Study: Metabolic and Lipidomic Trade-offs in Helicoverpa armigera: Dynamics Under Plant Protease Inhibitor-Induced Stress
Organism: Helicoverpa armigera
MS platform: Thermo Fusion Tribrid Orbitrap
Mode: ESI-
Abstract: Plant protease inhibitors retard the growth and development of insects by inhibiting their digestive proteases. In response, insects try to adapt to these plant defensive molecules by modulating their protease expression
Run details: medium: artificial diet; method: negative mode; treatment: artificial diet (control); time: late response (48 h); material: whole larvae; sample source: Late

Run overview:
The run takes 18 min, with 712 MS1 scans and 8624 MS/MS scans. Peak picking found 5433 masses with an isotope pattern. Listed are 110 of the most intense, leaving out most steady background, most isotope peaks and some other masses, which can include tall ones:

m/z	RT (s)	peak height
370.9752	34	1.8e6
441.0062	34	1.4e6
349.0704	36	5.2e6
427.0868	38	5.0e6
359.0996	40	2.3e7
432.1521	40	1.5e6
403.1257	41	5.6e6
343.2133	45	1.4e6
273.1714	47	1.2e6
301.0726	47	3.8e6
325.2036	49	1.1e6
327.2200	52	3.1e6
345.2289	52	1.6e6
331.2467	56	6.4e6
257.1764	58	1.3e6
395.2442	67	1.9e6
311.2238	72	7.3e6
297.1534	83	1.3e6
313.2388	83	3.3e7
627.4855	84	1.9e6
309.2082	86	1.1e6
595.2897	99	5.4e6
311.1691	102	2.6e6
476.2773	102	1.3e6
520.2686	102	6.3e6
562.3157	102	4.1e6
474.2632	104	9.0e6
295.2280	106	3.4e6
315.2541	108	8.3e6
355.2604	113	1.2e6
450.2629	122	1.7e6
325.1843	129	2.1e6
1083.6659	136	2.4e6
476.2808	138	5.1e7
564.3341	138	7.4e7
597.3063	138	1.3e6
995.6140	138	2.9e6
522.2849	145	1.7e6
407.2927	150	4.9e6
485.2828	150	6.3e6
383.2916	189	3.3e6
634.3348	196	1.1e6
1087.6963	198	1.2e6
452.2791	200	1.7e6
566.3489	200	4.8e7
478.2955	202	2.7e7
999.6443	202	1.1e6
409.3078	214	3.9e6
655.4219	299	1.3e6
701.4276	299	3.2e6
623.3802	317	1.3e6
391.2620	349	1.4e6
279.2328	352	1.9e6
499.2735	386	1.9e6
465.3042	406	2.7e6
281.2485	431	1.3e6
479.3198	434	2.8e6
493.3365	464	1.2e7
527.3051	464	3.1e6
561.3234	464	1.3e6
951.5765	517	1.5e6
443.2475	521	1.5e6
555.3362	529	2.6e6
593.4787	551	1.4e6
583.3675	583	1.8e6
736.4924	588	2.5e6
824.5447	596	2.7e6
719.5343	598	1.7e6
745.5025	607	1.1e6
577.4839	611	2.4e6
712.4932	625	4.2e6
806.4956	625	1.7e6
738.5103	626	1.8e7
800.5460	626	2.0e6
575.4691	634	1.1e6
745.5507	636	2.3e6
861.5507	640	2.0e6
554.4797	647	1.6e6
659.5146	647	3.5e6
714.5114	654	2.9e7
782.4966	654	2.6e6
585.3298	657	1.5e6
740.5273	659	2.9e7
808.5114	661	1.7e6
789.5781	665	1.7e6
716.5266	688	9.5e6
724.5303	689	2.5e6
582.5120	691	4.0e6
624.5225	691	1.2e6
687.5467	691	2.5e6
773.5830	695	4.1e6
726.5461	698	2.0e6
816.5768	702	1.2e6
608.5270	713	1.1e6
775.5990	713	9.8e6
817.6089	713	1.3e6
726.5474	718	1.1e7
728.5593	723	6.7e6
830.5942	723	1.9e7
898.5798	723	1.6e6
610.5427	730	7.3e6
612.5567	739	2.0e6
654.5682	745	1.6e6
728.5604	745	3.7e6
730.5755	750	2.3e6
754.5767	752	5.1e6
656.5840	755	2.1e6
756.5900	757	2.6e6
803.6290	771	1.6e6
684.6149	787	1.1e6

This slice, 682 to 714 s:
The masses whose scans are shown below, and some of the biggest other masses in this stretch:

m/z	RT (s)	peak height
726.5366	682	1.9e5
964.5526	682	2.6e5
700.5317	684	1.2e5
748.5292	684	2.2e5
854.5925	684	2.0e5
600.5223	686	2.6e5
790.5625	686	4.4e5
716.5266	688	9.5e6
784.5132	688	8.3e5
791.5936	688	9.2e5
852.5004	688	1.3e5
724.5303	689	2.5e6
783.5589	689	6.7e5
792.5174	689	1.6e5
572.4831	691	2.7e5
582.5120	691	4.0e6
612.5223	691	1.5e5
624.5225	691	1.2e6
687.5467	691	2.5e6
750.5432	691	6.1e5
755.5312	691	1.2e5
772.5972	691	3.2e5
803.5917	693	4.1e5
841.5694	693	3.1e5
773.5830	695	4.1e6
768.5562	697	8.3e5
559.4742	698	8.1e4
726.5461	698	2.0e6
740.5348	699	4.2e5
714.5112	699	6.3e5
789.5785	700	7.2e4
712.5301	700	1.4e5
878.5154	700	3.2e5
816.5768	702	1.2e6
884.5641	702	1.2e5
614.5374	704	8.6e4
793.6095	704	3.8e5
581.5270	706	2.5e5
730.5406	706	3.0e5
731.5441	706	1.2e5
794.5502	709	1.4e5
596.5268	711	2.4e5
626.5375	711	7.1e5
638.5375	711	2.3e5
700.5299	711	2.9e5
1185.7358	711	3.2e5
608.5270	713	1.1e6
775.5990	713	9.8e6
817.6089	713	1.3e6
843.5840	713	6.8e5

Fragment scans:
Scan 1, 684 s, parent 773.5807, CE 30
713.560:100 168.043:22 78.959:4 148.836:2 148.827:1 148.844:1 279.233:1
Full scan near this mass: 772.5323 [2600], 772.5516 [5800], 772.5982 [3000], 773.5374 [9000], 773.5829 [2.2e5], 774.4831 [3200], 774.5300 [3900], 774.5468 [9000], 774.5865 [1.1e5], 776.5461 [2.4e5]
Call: Assigned ions: 713.560 C40H78N2O6P-, 168.043 C4H11NO4P-, 78.959 O3P-. Fragments are those of a sphingomyelin. Mass fits SM 36:2;O2, C41H81N2O6P, as [M+HCOO]-.

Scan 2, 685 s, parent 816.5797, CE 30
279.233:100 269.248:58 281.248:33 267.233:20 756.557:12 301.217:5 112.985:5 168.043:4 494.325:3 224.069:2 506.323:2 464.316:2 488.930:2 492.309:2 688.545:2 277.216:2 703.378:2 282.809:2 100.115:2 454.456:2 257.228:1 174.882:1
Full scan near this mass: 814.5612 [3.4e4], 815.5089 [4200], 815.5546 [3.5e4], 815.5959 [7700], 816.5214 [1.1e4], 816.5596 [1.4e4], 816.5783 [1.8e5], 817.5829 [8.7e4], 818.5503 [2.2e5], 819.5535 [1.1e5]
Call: Assigned product ions: 279.233 C18H31O2-, 269.248 C17H33O2-. PC 35:2, C43H82NO8P, [M+HCOO]-; phosphatidylcholine by its class-specific fragments.

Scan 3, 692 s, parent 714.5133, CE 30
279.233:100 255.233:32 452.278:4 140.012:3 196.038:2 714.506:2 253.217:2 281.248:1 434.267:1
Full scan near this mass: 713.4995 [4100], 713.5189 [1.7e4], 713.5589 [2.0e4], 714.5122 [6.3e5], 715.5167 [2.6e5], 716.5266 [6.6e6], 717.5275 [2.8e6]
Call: Fragment formulas: 279.233 C18H31O2-, 255.233 C16H31O2-. Likely formula C39H74NO8P ([M-H]-, ion C39H73NO8P-).

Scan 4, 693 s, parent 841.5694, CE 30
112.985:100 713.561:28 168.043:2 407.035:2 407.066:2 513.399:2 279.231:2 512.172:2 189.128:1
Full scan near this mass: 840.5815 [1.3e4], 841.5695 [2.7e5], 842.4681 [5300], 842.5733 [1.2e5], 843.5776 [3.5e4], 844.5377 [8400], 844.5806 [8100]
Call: Elutes with scan 1, and the two masses fit one molecule, C41H81N2O6P, as [M+HCOO]- there and [M+HCOO+HCOONa]- here. So this ion is probably C43H83N2NaO10P-.

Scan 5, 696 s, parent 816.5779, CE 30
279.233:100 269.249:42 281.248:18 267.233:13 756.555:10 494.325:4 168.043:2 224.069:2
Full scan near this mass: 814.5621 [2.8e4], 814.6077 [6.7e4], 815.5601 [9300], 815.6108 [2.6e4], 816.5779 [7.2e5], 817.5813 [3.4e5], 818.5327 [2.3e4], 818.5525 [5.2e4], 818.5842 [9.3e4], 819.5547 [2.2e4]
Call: Assigned product ions: 756.555 C42H79NO8P-, 494.325 C24H49NO7P-, 281.248 C18H33O2-, 279.233 C18H31O2-, 269.249 C17H33O2-, 267.233 C17H31O2-. Level 3: PC 17:0_18:2 | C43H82NO8P | [M+HCOO]-.

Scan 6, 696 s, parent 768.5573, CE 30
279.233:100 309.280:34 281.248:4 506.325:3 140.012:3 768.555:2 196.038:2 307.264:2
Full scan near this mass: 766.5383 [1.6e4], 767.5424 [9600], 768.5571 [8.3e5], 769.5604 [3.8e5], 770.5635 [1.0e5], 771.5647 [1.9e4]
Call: Assigned product ions: 309.280 C20H37O2-, 279.233 C18H31O2-. Level 3: PE 18:2_20:1 | C43H80NO8P | [M-H]-.

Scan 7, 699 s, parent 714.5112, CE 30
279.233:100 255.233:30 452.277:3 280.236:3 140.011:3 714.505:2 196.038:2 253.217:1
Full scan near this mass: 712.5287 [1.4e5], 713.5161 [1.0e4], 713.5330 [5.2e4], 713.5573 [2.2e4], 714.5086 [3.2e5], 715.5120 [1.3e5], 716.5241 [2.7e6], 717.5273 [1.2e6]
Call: Assigned product ions: 279.233 C18H31O2-, 255.233 C16H31O2-. Fragments are those of a phosphatidylethanolamine. Mass fits PE 16:0_18:2, C39H74NO8P, as [M-H]-.

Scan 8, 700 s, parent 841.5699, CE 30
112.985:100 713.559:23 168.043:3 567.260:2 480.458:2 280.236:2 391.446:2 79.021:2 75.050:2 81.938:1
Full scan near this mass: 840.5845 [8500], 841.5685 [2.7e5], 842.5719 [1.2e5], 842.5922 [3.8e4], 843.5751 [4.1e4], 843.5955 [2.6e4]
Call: This mass peaks at the same time as that of scan 1, and together they fit one molecule, C41H81N2O6P, as [M+HCOO]- there and [M+HCOO+HCOONa]- here. That would make the ion C43H83N2NaO10P-.

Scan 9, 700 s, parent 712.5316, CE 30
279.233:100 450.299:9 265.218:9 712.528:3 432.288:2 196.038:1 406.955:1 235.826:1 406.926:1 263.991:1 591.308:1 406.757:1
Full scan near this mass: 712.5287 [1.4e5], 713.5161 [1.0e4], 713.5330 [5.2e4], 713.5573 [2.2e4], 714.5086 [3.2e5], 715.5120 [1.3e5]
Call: Likely formula C40H76NO7P ([M-H]-, ion C40H75NO7P-).

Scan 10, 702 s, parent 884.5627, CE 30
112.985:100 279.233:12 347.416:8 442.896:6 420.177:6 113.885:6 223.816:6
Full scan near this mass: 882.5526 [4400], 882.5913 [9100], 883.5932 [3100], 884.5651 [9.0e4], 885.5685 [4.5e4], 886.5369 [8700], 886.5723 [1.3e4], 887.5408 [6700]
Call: This mass peaks at the same time as that of scan 2, and the two masses fit one molecule, C43H82NO8P, as [M+HCOO]- there and [M+HCOO+HCOONa]- here. That would make the ion C45H84NNaO12P-.

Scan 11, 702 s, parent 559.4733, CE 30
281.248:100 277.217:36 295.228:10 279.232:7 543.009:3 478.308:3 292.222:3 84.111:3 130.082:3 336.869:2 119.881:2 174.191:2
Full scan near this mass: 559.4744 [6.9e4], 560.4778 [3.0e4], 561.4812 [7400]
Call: Fragments: 281.248 C18H33O2-, 277.217 C18H29O2-. The ion is C36H63O4-. Likely class: Fatty Acyls.

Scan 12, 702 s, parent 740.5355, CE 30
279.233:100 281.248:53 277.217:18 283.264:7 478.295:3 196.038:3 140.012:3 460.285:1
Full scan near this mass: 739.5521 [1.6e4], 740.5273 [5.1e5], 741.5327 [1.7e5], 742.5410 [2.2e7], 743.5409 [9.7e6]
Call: Ion formula probably C39H73F3NO8-. Another ion of the same compound would help confirm this.

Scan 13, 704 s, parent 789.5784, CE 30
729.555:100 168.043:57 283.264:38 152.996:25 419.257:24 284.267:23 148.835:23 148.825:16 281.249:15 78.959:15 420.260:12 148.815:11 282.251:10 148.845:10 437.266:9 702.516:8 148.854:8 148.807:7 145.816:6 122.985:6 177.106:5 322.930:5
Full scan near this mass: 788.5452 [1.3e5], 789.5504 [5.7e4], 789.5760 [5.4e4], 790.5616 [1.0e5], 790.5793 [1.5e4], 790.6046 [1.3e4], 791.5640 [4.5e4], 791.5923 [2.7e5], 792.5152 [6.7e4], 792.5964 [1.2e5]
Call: Assigned product ions: 729.555 C40H78N2O7P-, 283.264 C18H35O2-, 168.043 C4H11NO4P-. Ion formula probably C42H82N2O9P-. The spectrum may be mixed.

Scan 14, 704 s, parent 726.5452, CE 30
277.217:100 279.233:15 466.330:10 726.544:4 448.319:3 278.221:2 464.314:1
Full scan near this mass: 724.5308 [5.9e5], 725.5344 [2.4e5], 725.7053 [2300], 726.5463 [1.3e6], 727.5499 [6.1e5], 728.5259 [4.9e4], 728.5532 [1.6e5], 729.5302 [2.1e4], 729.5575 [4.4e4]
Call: Peaks explained: 279.233 C18H31O2-, 277.217 C18H29O2-. The ion is C41H77NO7P-.

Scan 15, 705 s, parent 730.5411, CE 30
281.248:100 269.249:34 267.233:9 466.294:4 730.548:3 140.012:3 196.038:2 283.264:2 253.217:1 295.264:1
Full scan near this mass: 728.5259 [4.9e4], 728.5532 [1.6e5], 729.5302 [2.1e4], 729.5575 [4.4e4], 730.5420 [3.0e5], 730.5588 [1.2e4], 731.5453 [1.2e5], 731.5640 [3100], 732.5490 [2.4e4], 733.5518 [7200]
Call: Assigned ions: 281.248 C18H33O2-, 269.249 C17H33O2-, 267.233 C17H31O2-. [M-H]- of PE 17:0_18:1, C40H78NO8P (rule-based lipid annotation).

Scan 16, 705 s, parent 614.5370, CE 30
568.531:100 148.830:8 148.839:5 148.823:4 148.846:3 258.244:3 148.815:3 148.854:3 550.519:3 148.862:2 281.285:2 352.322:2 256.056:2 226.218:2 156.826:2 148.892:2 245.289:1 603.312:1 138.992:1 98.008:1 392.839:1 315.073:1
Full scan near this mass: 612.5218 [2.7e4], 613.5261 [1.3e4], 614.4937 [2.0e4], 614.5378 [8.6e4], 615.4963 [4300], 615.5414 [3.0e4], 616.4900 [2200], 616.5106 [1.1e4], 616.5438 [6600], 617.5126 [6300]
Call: Ion formula probably C36H72NO6-. Another ion of the same compound would help confirm this.

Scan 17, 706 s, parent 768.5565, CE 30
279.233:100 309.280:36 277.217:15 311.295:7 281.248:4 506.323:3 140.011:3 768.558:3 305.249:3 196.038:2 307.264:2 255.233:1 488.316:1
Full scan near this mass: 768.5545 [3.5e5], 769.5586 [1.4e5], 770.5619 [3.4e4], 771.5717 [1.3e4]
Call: Fragments: 311.295 C20H39O2-, 309.280 C20H37O2-, 279.233 C18H31O2-, 277.217 C18H29O2-. PE 18:2_20:1, C43H80NO8P, [M-H]-; phosphatidylethanolamine by its class-specific fragments.

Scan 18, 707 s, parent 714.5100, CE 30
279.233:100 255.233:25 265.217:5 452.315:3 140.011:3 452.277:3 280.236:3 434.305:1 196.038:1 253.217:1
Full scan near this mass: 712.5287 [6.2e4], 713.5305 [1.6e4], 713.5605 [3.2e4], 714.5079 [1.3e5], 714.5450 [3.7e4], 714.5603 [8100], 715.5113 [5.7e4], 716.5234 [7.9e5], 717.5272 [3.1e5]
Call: Lipid: PE 16:0_18:2 (C39H74NO8P, [M-H]-).

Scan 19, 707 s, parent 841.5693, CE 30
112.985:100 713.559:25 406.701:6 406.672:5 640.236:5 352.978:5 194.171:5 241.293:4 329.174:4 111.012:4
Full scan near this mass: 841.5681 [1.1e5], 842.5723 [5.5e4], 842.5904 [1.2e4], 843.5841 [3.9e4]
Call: This mass peaks at the same time as that of scan 1, and together they fit one molecule, C41H81N2O6P, as [M+HCOO]- there and [M+HCOO+HCOONa]- here. So this ion is probably C43H83N2NaO10P-.

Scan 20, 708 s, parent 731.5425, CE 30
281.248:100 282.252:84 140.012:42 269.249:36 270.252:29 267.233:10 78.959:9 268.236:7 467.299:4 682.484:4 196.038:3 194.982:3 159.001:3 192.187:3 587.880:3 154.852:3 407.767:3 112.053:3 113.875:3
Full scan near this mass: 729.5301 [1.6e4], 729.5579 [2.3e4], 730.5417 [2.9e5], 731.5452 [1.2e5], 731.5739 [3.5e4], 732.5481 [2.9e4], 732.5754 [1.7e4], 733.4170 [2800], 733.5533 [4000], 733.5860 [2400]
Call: [M-H]- of PE 35:1, C40H78NO8P. What was isolated is the M+1 isotope of that ion.

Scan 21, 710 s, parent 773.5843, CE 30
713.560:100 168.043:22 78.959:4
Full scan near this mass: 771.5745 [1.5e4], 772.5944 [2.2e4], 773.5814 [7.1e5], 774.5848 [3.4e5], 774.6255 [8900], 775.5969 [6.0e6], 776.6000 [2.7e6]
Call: Fragments: 713.560 C40H78N2O6P-, 168.043 C4H11NO4P-. Likely formula C41H81N2O6P ([M+HCOO]-, ion C42H82N2O8P-).

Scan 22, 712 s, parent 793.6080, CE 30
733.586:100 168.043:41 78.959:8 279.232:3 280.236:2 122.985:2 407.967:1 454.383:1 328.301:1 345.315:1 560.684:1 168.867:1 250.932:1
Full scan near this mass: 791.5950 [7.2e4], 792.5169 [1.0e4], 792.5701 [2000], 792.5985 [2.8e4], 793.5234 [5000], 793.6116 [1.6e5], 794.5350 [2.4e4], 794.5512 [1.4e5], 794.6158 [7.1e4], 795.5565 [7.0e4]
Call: Peaks explained: 733.586 C40H82N2O7P-, 168.043 C4H11NO4P-, 78.959 O3P-. Likely the lipid SM 36:0;O3 (C41H85N2O7P, [M+HCOO]-).

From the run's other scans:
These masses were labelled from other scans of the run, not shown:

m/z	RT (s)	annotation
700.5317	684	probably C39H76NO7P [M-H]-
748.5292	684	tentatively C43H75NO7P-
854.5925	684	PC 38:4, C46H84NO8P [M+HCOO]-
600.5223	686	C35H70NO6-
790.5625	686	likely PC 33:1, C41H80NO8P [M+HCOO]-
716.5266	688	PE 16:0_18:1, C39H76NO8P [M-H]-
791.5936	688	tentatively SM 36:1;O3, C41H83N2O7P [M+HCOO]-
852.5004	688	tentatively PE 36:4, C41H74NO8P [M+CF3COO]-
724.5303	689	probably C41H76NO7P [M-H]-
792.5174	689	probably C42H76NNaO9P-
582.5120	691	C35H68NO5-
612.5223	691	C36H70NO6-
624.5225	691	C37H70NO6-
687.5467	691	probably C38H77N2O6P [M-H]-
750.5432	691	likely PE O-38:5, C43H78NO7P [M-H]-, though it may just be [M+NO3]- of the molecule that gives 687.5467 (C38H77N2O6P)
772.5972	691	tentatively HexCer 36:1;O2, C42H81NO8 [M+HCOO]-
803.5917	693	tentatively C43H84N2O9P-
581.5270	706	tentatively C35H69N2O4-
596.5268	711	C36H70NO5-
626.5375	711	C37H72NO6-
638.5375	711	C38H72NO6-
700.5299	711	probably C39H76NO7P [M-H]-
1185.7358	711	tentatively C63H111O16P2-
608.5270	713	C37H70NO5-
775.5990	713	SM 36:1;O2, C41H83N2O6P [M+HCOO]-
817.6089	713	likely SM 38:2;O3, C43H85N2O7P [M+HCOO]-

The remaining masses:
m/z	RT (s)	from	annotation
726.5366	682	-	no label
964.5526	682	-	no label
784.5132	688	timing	probably [M-H+HCOONa]- of the molecule that gives 716.5266 (PE 16:0_18:1)
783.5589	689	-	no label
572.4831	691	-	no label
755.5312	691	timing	probably [M-H+HCOONa]- of the molecule that gives 687.5467 (C38H77N2O6P)
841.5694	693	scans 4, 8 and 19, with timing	probably [M+HCOO+HCOONa]- of the molecule that gives 773.5830 (SM 36:2;O2)
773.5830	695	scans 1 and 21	SM 36:2;O2, C41H81N2O6P [M+HCOO]-
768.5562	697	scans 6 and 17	PE 18:2_20:1, C43H80NO8P [M-H]-
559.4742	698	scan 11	C36H63O4-
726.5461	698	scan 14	C41H77NO7P-
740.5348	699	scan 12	tentatively C39H73F3NO8-
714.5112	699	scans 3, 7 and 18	PE 16:0_18:2, C39H74NO8P [M-H]-
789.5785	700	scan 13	tentatively C42H82N2O9P- (the spectrum may be mixed)
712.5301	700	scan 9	probably C40H76NO7P [M-H]-
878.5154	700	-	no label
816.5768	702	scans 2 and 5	PC 35:2, C43H82NO8P [M+HCOO]-
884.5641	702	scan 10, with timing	probably [M+HCOO+HCOONa]- of the molecule that gives 816.5768 (PC 35:2)
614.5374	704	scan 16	tentatively C36H72NO6-
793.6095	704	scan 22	likely SM 36:0;O3, C41H85N2O7P [M+HCOO]-
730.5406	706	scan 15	PE 17:0_18:1, C40H78NO8P [M-H]-
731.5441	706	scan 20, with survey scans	probably an isotope peak of 730.5406
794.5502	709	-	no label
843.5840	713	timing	probably [M+HCOO+HCOONa]- of the molecule that gives 775.5990 (SM 36:1;O2)

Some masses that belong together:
- At 688 s, 2 masses probably come from one molecule, PE 16:0_18:1 (C39H76NO8P): 716.5266 [M-H]- and 784.5132 [M-H+HCOONa]-.
- At 691 s, 2 masses probably come from one molecule, C38H77N2O6P: 687.5467 [M-H]- and 755.5312 [M-H+HCOONa]-.
- At 695 s, 2 masses probably come from one molecule, SM 36:2;O2 (C41H81N2O6P): 773.5830 [M+HCOO]- and 841.5694 [M+HCOO+HCOONa]-.
- At 702 s, 2 masses probably come from one molecule, PC 35:2 (C43H82NO8P): 816.5768 [M+HCOO]- and 884.5641 [M+HCOO+HCOONa]-.
- At 713 s, 2 masses probably come from one molecule, SM 36:1;O2 (C41H83N2O6P): 775.5990 [M+HCOO]- and 843.5840 [M+HCOO+HCOONa]-.